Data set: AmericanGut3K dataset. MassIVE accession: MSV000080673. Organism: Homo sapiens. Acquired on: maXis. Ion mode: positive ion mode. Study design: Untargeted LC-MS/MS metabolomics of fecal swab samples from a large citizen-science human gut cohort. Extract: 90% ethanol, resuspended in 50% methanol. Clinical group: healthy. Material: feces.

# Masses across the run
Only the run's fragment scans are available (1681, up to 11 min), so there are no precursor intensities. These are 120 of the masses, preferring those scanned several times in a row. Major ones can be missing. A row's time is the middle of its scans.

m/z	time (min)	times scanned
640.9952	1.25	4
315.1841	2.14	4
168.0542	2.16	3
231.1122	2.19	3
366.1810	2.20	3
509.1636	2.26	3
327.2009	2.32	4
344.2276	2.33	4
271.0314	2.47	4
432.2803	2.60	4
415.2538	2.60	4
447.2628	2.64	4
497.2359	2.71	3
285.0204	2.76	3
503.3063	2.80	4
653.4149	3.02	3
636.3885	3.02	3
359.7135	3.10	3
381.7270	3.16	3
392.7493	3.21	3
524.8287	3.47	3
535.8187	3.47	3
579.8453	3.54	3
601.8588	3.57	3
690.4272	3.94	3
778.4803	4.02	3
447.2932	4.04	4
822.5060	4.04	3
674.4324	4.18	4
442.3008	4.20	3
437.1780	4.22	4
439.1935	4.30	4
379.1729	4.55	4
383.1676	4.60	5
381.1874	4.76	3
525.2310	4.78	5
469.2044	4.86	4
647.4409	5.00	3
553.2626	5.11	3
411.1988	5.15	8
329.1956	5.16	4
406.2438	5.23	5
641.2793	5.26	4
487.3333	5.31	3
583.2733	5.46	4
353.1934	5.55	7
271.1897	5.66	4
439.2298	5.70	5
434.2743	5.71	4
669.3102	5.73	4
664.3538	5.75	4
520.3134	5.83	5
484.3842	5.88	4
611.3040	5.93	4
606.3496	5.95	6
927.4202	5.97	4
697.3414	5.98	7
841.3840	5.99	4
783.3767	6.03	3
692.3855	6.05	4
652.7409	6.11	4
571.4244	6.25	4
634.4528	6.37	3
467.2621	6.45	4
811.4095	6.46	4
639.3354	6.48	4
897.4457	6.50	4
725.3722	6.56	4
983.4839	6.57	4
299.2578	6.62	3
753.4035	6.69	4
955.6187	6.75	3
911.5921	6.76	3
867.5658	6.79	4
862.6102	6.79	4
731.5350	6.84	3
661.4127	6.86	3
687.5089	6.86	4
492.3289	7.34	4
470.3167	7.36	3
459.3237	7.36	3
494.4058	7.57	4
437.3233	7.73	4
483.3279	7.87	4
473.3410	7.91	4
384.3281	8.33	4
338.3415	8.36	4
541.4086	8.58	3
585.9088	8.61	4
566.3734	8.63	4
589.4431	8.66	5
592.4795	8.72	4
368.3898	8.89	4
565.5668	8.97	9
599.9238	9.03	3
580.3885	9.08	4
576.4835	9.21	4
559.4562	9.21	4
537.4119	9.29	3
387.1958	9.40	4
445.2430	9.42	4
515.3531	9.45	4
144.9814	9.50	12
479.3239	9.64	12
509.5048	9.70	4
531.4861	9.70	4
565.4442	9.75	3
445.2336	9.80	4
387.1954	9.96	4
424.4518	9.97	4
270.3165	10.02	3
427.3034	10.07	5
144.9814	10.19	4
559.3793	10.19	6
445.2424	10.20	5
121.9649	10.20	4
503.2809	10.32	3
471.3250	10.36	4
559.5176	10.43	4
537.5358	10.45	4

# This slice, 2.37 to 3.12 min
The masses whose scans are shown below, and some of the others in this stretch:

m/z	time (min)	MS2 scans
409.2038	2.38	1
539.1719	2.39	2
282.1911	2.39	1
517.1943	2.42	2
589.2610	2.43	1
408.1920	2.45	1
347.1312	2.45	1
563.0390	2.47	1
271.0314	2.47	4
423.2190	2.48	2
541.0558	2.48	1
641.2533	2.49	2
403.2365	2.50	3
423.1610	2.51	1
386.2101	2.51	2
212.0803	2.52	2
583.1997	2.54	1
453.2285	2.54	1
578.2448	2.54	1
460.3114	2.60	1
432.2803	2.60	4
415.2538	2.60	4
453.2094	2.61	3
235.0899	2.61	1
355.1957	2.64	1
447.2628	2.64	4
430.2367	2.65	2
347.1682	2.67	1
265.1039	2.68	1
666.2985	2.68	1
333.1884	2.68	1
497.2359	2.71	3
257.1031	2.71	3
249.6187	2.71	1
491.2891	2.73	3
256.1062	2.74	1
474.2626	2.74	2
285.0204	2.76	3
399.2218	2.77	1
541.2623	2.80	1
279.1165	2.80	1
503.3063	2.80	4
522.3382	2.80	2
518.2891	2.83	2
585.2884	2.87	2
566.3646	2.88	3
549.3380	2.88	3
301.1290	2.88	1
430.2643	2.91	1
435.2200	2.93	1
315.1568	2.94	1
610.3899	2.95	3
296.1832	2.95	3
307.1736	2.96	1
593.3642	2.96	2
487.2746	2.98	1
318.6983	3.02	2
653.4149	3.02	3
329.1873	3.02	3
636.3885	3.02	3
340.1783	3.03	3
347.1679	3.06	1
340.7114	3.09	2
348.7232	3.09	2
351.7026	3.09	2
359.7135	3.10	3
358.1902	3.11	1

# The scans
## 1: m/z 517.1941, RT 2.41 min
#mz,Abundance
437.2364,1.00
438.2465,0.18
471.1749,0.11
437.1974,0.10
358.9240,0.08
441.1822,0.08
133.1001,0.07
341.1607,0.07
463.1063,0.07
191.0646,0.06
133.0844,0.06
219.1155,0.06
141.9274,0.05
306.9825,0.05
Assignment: Neutral losses: SO3 to 437.2364. By mass alone: 133.1001 C10H13+. Formula: undetermined. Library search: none.

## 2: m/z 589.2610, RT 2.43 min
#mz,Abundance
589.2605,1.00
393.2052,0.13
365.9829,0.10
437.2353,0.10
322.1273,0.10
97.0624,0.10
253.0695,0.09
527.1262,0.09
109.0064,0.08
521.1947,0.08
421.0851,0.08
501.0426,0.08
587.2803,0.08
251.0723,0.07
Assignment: Ion formula probably C29H42NaO11+.

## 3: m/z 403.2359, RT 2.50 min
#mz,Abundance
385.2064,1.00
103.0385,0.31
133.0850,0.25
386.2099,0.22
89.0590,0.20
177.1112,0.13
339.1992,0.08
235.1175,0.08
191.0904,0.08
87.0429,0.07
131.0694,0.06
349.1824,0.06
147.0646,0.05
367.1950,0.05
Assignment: Likely magnesium adduct ion: MgC14H36N4O6Na+.

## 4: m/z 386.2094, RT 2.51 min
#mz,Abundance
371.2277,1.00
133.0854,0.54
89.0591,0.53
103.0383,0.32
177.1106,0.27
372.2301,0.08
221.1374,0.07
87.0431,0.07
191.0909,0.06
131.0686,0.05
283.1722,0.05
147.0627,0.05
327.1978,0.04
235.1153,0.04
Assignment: Likely magnesium adduct ion: MgC13H34N2O9+.

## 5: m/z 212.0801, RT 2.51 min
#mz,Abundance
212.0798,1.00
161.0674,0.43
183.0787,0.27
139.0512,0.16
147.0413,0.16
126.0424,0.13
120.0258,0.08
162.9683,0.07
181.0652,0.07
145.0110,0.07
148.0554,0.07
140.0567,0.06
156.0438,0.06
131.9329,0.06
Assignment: Formula: undetermined. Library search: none.

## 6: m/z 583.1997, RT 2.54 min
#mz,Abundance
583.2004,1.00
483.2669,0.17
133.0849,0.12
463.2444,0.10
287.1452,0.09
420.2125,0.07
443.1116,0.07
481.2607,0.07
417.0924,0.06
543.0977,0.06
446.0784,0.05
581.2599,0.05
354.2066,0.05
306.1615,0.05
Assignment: Formula: undetermined. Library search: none.

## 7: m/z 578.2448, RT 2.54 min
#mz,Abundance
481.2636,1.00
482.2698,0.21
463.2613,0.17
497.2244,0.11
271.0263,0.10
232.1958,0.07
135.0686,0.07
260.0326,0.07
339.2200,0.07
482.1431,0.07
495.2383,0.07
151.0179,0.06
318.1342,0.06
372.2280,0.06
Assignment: Tentative formulas, best first: C30H41KN3O4S+, score 0.56. If right, neutral C30H41N3O4S, [M+K]+. If C30H41KN3O4S+: assigned product ions: 497.2244 C26H38KN2O3S+, 495.2383 C30H36KN2O2+, 339.2200 C20H32KN2+, 318.1342 C18H21KN3+, 271.0263 C15H8KN2O+. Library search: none.

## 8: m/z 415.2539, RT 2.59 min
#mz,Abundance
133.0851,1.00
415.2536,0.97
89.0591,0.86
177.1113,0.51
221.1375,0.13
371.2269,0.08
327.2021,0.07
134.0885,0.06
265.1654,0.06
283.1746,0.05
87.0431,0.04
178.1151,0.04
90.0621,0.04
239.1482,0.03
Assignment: Putatively Nonaethylene glycol (C18H38O10, [M+H]+): OCCOCCOCCOCCOCCOCCOCCOCCOCCO.
Peaks:
  87.0431: C4H7O2+
  89.0591: C4H9O2+
  133.0851: C6H13O3+
  221.1375: C10H21O5+
  239.1482: C10H23O6+
  265.1654: C12H25O6+
  283.1746: C12H27O7+
  327.2021: C14H31O8+
  371.2269: C16H35O9+
  415.2536: C18H39O10+ precursor

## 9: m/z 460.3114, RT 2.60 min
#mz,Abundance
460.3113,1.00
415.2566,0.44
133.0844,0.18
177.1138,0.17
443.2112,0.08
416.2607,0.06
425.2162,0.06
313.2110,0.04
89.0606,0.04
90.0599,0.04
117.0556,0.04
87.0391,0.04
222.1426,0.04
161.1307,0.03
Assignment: Ion formula probably C20H46NO10+. A better scan would help confirm this.

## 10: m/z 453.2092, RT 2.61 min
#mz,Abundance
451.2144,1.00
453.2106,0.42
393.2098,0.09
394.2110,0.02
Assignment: Elutes with scan 8, and together they fit one molecule, C18H38O10, as [M+H]+ there and [M+K]+ here. So this ion is probably C18H38KO10+.

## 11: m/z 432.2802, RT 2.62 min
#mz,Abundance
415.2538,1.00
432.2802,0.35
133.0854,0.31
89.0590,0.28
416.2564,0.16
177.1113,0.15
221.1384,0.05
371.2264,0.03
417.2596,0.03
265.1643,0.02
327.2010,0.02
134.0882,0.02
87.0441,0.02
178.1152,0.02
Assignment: Elutes with scan 8, and the two masses fit one molecule, C18H38O10, as [M+H]+ there and [M+NH4]+ here. [M+NH4]+ of C18H38O10, probably Nonaethylene glycol, OCCOCCOCCOCCOCCOCCOCCOCCOCCO.
Possible structures for C18H38O10 [M+NH4]+ (probability):
  Nonaethylene glycol, OCCOCCOCCOCCOCCOCCOCCOCCOCCO: 0.87
  none of these: 0.13
Peaks:
  89.0590: C4H9O2+
  133.0854: C6H13O3+
  221.1384: C10H21O5+
  415.2538: C18H39O10+
  432.2802: C18H42NO10+ precursor

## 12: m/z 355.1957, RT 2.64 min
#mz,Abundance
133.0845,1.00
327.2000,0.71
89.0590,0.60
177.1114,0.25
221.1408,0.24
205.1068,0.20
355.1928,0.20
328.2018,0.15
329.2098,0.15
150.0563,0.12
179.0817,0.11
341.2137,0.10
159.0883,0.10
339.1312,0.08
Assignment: Ion formula probably C15H31O9+. A better scan would help confirm this.

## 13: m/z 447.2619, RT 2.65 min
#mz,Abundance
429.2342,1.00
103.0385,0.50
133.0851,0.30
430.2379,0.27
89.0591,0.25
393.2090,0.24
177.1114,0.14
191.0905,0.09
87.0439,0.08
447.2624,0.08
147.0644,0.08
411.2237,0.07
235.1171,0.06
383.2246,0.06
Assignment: By mass alone: 103.0385 C4H7O3+, 89.0591 C4H9O2+, 87.0439 C4H7O2+. Possible markers: 89.0591 (polyethylene glycol unit). Formula: undetermined. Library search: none.

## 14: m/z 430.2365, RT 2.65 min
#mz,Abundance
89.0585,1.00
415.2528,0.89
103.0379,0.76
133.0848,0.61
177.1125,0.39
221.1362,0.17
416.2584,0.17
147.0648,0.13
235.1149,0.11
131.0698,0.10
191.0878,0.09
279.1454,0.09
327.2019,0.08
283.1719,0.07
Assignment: By mass alone: 103.0379 C4H7O3+, 89.0585 C4H9O2+. Possible markers: 89.0585 (polyethylene glycol unit). Formula: undetermined. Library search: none.

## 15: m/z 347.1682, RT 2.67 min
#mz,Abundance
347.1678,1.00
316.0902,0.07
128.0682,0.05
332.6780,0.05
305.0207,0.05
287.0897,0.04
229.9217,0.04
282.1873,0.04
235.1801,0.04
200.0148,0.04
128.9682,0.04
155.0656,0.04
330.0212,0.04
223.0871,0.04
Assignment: Ion formula probably C14H28NaO8+. This ion alone may not settle the call.

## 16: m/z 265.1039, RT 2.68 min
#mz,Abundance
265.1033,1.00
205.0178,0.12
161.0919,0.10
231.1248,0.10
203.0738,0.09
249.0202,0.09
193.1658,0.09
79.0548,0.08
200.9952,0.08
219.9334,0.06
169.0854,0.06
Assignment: The ion is C12H18NaO5+. This ion alone may not settle the call.

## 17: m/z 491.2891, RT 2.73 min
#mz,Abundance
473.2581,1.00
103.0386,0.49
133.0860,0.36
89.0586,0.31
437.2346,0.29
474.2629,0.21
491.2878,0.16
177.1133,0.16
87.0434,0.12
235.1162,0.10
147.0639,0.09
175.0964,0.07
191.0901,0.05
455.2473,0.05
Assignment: Ion formula probably C28H44O5P+. The call may need more than this one scan.

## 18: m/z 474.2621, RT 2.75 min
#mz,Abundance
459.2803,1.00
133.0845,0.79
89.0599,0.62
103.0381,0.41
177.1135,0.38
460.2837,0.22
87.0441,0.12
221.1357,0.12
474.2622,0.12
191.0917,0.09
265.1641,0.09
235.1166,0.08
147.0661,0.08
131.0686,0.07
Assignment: By mass alone: 103.0381 C4H7O3+, 89.0599 C4H9O2+, 87.0441 C4H7O2+. Possible markers: 89.0599 (polyethylene glycol unit). Formula: undetermined. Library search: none.

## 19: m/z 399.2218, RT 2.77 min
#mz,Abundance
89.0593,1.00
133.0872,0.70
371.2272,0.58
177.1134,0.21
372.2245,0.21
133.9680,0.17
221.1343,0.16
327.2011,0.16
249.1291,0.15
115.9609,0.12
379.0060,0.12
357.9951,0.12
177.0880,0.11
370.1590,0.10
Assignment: Ion formula probably C17H35O10+.

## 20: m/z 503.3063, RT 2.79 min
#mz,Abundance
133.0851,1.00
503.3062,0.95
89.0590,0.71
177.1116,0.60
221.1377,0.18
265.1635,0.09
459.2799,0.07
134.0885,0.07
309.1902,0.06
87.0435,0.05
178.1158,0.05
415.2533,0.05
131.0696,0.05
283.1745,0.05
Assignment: undecaethylene glycol, C22H46O12, [M+H]+, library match (level 2). SMILES OCCOCCOCCOCCOCCOCCOCCOCCOCCOCCOCCO Stereochemistry is not determined.
Peaks:
  87.0435: C4H7O2+
  89.0590: C4H9O2+
  131.0696: C6H11O3+
  133.0851: C6H13O3+
  221.1377: C10H21O5+
  265.1635: C12H25O6+
  283.1745: C12H27O7+
  503.3062: C22H47O12+ precursor

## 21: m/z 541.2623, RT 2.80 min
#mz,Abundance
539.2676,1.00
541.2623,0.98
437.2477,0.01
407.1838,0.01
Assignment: Appears at about the same time as scan 20, and the two masses fit one molecule, C22H46O12, as [M+H]+ there and [M+K]+ here. That would make the ion C22H46KO12+.

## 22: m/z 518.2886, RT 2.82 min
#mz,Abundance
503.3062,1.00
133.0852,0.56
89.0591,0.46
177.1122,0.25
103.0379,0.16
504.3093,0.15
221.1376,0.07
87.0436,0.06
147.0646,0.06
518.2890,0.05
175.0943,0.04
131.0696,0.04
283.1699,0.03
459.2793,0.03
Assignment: By mass alone: 103.0379 C4H7O3+, 89.0591 C4H9O2+, 87.0436 C4H7O2+. Possible markers: 89.0591 (polyethylene glycol unit). Formula: undetermined. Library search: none.

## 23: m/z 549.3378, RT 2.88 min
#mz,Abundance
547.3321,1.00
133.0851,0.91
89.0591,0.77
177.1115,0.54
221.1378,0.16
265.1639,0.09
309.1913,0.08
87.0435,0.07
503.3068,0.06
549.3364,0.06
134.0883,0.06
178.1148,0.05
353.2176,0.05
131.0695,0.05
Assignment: By mass alone: 89.0591 C4H9O2+, 87.0435 C4H7O2+. Possible markers: 89.0591 (polyethylene glycol unit). Formula: undetermined. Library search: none.

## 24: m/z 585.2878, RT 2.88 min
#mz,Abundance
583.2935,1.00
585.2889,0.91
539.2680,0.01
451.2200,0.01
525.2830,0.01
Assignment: Ion formula probably C24H50KO13+. A better scan would help confirm this.

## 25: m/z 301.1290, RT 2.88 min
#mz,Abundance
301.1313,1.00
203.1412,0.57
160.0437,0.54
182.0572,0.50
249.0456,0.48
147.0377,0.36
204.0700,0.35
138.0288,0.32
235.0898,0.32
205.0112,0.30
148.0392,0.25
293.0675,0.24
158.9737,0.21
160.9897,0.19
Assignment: By mass alone: 138.0288 C5H4N3O2+. Formula: undetermined. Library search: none.

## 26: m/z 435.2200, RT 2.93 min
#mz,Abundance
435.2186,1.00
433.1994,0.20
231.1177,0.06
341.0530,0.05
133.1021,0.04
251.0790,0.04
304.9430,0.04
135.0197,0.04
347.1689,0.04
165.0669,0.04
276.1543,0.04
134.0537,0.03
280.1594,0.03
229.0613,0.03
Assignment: Ion formula probably C18H36NaO10+. This ion alone may not settle the call.

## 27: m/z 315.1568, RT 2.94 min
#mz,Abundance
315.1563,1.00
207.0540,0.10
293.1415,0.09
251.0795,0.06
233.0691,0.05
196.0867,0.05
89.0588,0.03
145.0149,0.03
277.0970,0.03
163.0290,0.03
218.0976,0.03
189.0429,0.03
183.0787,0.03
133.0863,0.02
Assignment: Ion formula probably C19H23O4+. A better scan would help confirm this.

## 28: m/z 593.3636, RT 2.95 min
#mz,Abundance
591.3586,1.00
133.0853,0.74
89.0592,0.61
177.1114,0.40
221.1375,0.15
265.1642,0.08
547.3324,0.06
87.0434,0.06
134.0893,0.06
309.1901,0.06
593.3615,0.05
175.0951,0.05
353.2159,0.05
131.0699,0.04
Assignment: By mass alone: 89.0592 C4H9O2+, 87.0434 C4H7O2+. Possible markers: 89.0592 (polyethylene glycol unit). Formula: undetermined. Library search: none.

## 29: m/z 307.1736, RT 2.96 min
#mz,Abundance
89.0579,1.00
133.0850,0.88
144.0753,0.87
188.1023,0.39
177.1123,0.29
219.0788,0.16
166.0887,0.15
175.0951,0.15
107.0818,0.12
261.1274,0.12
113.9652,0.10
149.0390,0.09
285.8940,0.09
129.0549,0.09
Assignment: By mass alone: 129.0549 C6H9O3+. Formula: undetermined. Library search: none.

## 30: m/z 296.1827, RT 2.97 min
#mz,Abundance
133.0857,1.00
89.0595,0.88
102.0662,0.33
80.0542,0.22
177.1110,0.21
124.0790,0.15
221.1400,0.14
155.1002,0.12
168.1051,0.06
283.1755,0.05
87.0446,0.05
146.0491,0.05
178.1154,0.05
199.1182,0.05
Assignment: By mass alone: 89.0595 C4H9O2+, 87.0446 C4H7O2+. Possible markers: 89.0595 (polyethylene glycol unit). Formula: undetermined. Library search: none.

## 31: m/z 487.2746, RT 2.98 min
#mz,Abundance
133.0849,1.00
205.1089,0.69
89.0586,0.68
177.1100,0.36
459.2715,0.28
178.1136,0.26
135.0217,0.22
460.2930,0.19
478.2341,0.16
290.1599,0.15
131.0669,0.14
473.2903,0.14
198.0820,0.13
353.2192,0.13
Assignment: The ion is C21H43O12+. A better scan would help confirm this.

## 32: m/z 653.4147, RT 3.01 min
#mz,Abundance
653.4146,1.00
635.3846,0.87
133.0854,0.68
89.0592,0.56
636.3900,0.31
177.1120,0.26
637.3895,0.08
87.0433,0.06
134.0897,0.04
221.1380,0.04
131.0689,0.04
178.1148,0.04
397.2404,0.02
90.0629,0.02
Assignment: By mass alone: 89.0592 C4H9O2+, 87.0433 C4H7O2+. Possible markers: 89.0592 (polyethylene glycol unit). Formula: undetermined. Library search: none.

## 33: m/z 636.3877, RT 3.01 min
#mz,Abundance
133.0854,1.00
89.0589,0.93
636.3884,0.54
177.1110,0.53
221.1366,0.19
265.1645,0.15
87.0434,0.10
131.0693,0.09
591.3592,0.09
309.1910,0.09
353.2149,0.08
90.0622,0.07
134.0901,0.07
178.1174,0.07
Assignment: By mass alone: 89.0589 C4H9O2+, 87.0434 C4H7O2+. Possible markers: 89.0589 (polyethylene glycol unit). Formula: undetermined. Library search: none.

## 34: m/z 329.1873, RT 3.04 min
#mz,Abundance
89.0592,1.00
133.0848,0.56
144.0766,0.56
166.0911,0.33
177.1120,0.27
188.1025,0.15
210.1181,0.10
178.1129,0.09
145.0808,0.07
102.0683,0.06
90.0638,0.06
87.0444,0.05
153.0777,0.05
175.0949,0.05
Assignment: Ion formula probably C19H25N2O3+. A better scan would help confirm this.
Peaks:
  87.0444: C4H7O2+

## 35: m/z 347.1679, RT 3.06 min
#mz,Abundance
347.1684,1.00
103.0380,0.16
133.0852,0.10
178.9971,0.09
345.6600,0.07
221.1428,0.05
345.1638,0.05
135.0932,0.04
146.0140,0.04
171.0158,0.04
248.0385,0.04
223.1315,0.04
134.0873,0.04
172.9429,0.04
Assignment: Ion formula probably C16H27O8+. A better scan would help confirm this.

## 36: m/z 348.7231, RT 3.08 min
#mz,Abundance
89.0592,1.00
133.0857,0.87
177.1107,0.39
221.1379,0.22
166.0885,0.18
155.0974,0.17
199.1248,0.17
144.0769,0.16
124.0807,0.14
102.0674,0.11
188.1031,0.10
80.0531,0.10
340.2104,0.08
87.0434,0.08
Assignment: By mass alone: 89.0592 C4H9O2+, 87.0434 C4H7O2+. Possible markers: 89.0592 (polyethylene glycol unit). Formula: undetermined. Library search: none.

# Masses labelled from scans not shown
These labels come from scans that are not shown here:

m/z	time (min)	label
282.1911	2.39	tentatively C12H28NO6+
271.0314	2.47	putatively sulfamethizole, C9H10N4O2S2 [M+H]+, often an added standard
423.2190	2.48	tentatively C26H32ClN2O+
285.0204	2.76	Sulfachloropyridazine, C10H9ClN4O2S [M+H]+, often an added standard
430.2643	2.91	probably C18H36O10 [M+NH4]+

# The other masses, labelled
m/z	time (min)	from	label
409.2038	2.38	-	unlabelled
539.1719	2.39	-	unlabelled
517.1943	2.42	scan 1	unlabelled
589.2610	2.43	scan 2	tentatively C29H42NaO11+
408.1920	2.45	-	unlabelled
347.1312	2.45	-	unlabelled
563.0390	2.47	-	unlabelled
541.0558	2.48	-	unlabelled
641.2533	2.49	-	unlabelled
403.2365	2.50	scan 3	probably a magnesium adduct ion
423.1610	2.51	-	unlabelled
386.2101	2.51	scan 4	probably a magnesium adduct ion, in a PEG-type series, so probably a contaminant
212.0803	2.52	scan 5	unlabelled
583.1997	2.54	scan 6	unlabelled
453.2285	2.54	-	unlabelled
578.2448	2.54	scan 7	unlabelled
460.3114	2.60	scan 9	tentatively C20H46NO10+
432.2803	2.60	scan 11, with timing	probably [M+NH4]+ of the molecule that gives 415.2538 (putatively Nonaethylene glycol), usually a lab contaminant
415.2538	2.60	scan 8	putatively Nonaethylene glycol, C18H38O10 [M+H]+, usually a lab contaminant
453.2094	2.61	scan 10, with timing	probably [M+K]+ of the molecule that gives 415.2538 (putatively Nonaethylene glycol), usually a lab contaminant
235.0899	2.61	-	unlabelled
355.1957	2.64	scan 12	tentatively C15H31O9+
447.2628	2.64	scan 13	unlabelled
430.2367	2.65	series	probably a PEG-type polymer or detergent, one of a series 44.026 Da apart in neutral mass
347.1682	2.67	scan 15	tentatively C14H28NaO8+
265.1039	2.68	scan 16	probably C12H18NaO5+
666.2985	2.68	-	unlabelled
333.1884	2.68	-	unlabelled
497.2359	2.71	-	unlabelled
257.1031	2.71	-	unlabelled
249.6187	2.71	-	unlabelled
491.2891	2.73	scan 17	tentatively C28H44O5P+
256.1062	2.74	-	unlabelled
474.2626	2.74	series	probably a PEG-type polymer or detergent, one of a series 44.026 Da apart in neutral mass
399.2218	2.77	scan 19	tentatively C17H35O10+
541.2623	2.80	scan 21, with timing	probably [M+K]+ of the molecule that gives 503.3063 (putatively undecaethylene glycol), usually a lab contaminant
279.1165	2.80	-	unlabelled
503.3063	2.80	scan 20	putatively undecaethylene glycol, C22H46O12 [M+H]+, usually a lab contaminant
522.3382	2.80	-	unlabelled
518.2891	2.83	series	probably a PEG-type polymer or detergent, one of a series 44.026 Da apart in neutral mass
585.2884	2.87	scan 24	tentatively C24H50KO13+
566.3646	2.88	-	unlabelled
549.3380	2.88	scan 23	unlabelled
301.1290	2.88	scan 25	unlabelled
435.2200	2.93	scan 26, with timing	probably [M+Na]+ of the molecule that gives 430.2643 (C18H36O10)
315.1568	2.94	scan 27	tentatively C19H23O4+
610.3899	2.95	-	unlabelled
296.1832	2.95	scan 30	unlabelled
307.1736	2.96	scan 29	unlabelled
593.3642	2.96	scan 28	unlabelled
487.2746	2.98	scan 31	probably C21H43O12+
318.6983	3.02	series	probably a PEG-type polymer or detergent, one of a series 44.026 Da apart in neutral mass
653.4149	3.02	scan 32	unlabelled
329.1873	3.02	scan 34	tentatively C19H25N2O3+
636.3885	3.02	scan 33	unlabelled
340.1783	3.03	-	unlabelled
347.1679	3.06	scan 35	tentatively C16H27O8+
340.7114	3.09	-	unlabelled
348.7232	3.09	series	probably a PEG-type polymer or detergent, one of a series 44.026 Da apart in neutral mass
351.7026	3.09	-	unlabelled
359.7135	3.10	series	probably a PEG-type polymer or detergent, one of a series 44.026 Da apart in neutral mass
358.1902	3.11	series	probably a PEG-type polymer or detergent, one of a series 44.026 Da apart in neutral mass

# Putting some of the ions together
- At 2.60 min, 3 masses probably come from one molecule, putatively Nonaethylene glycol (C18H38O10), usually a lab contaminant: 415.2538 [M+H]+, 432.2803 [M+NH4]+ and 453.2094 [M+K]+.
- At 2.80 min, 2 masses probably come from one molecule, putatively undecaethylene glycol (C22H46O12), usually a lab contaminant: 503.3063 [M+H]+ and 541.2623 [M+K]+.
- At 2.91 min, 2 masses probably come from one molecule, C18H36O10: 430.2643 [M+NH4]+ and 435.2200 [M+Na]+.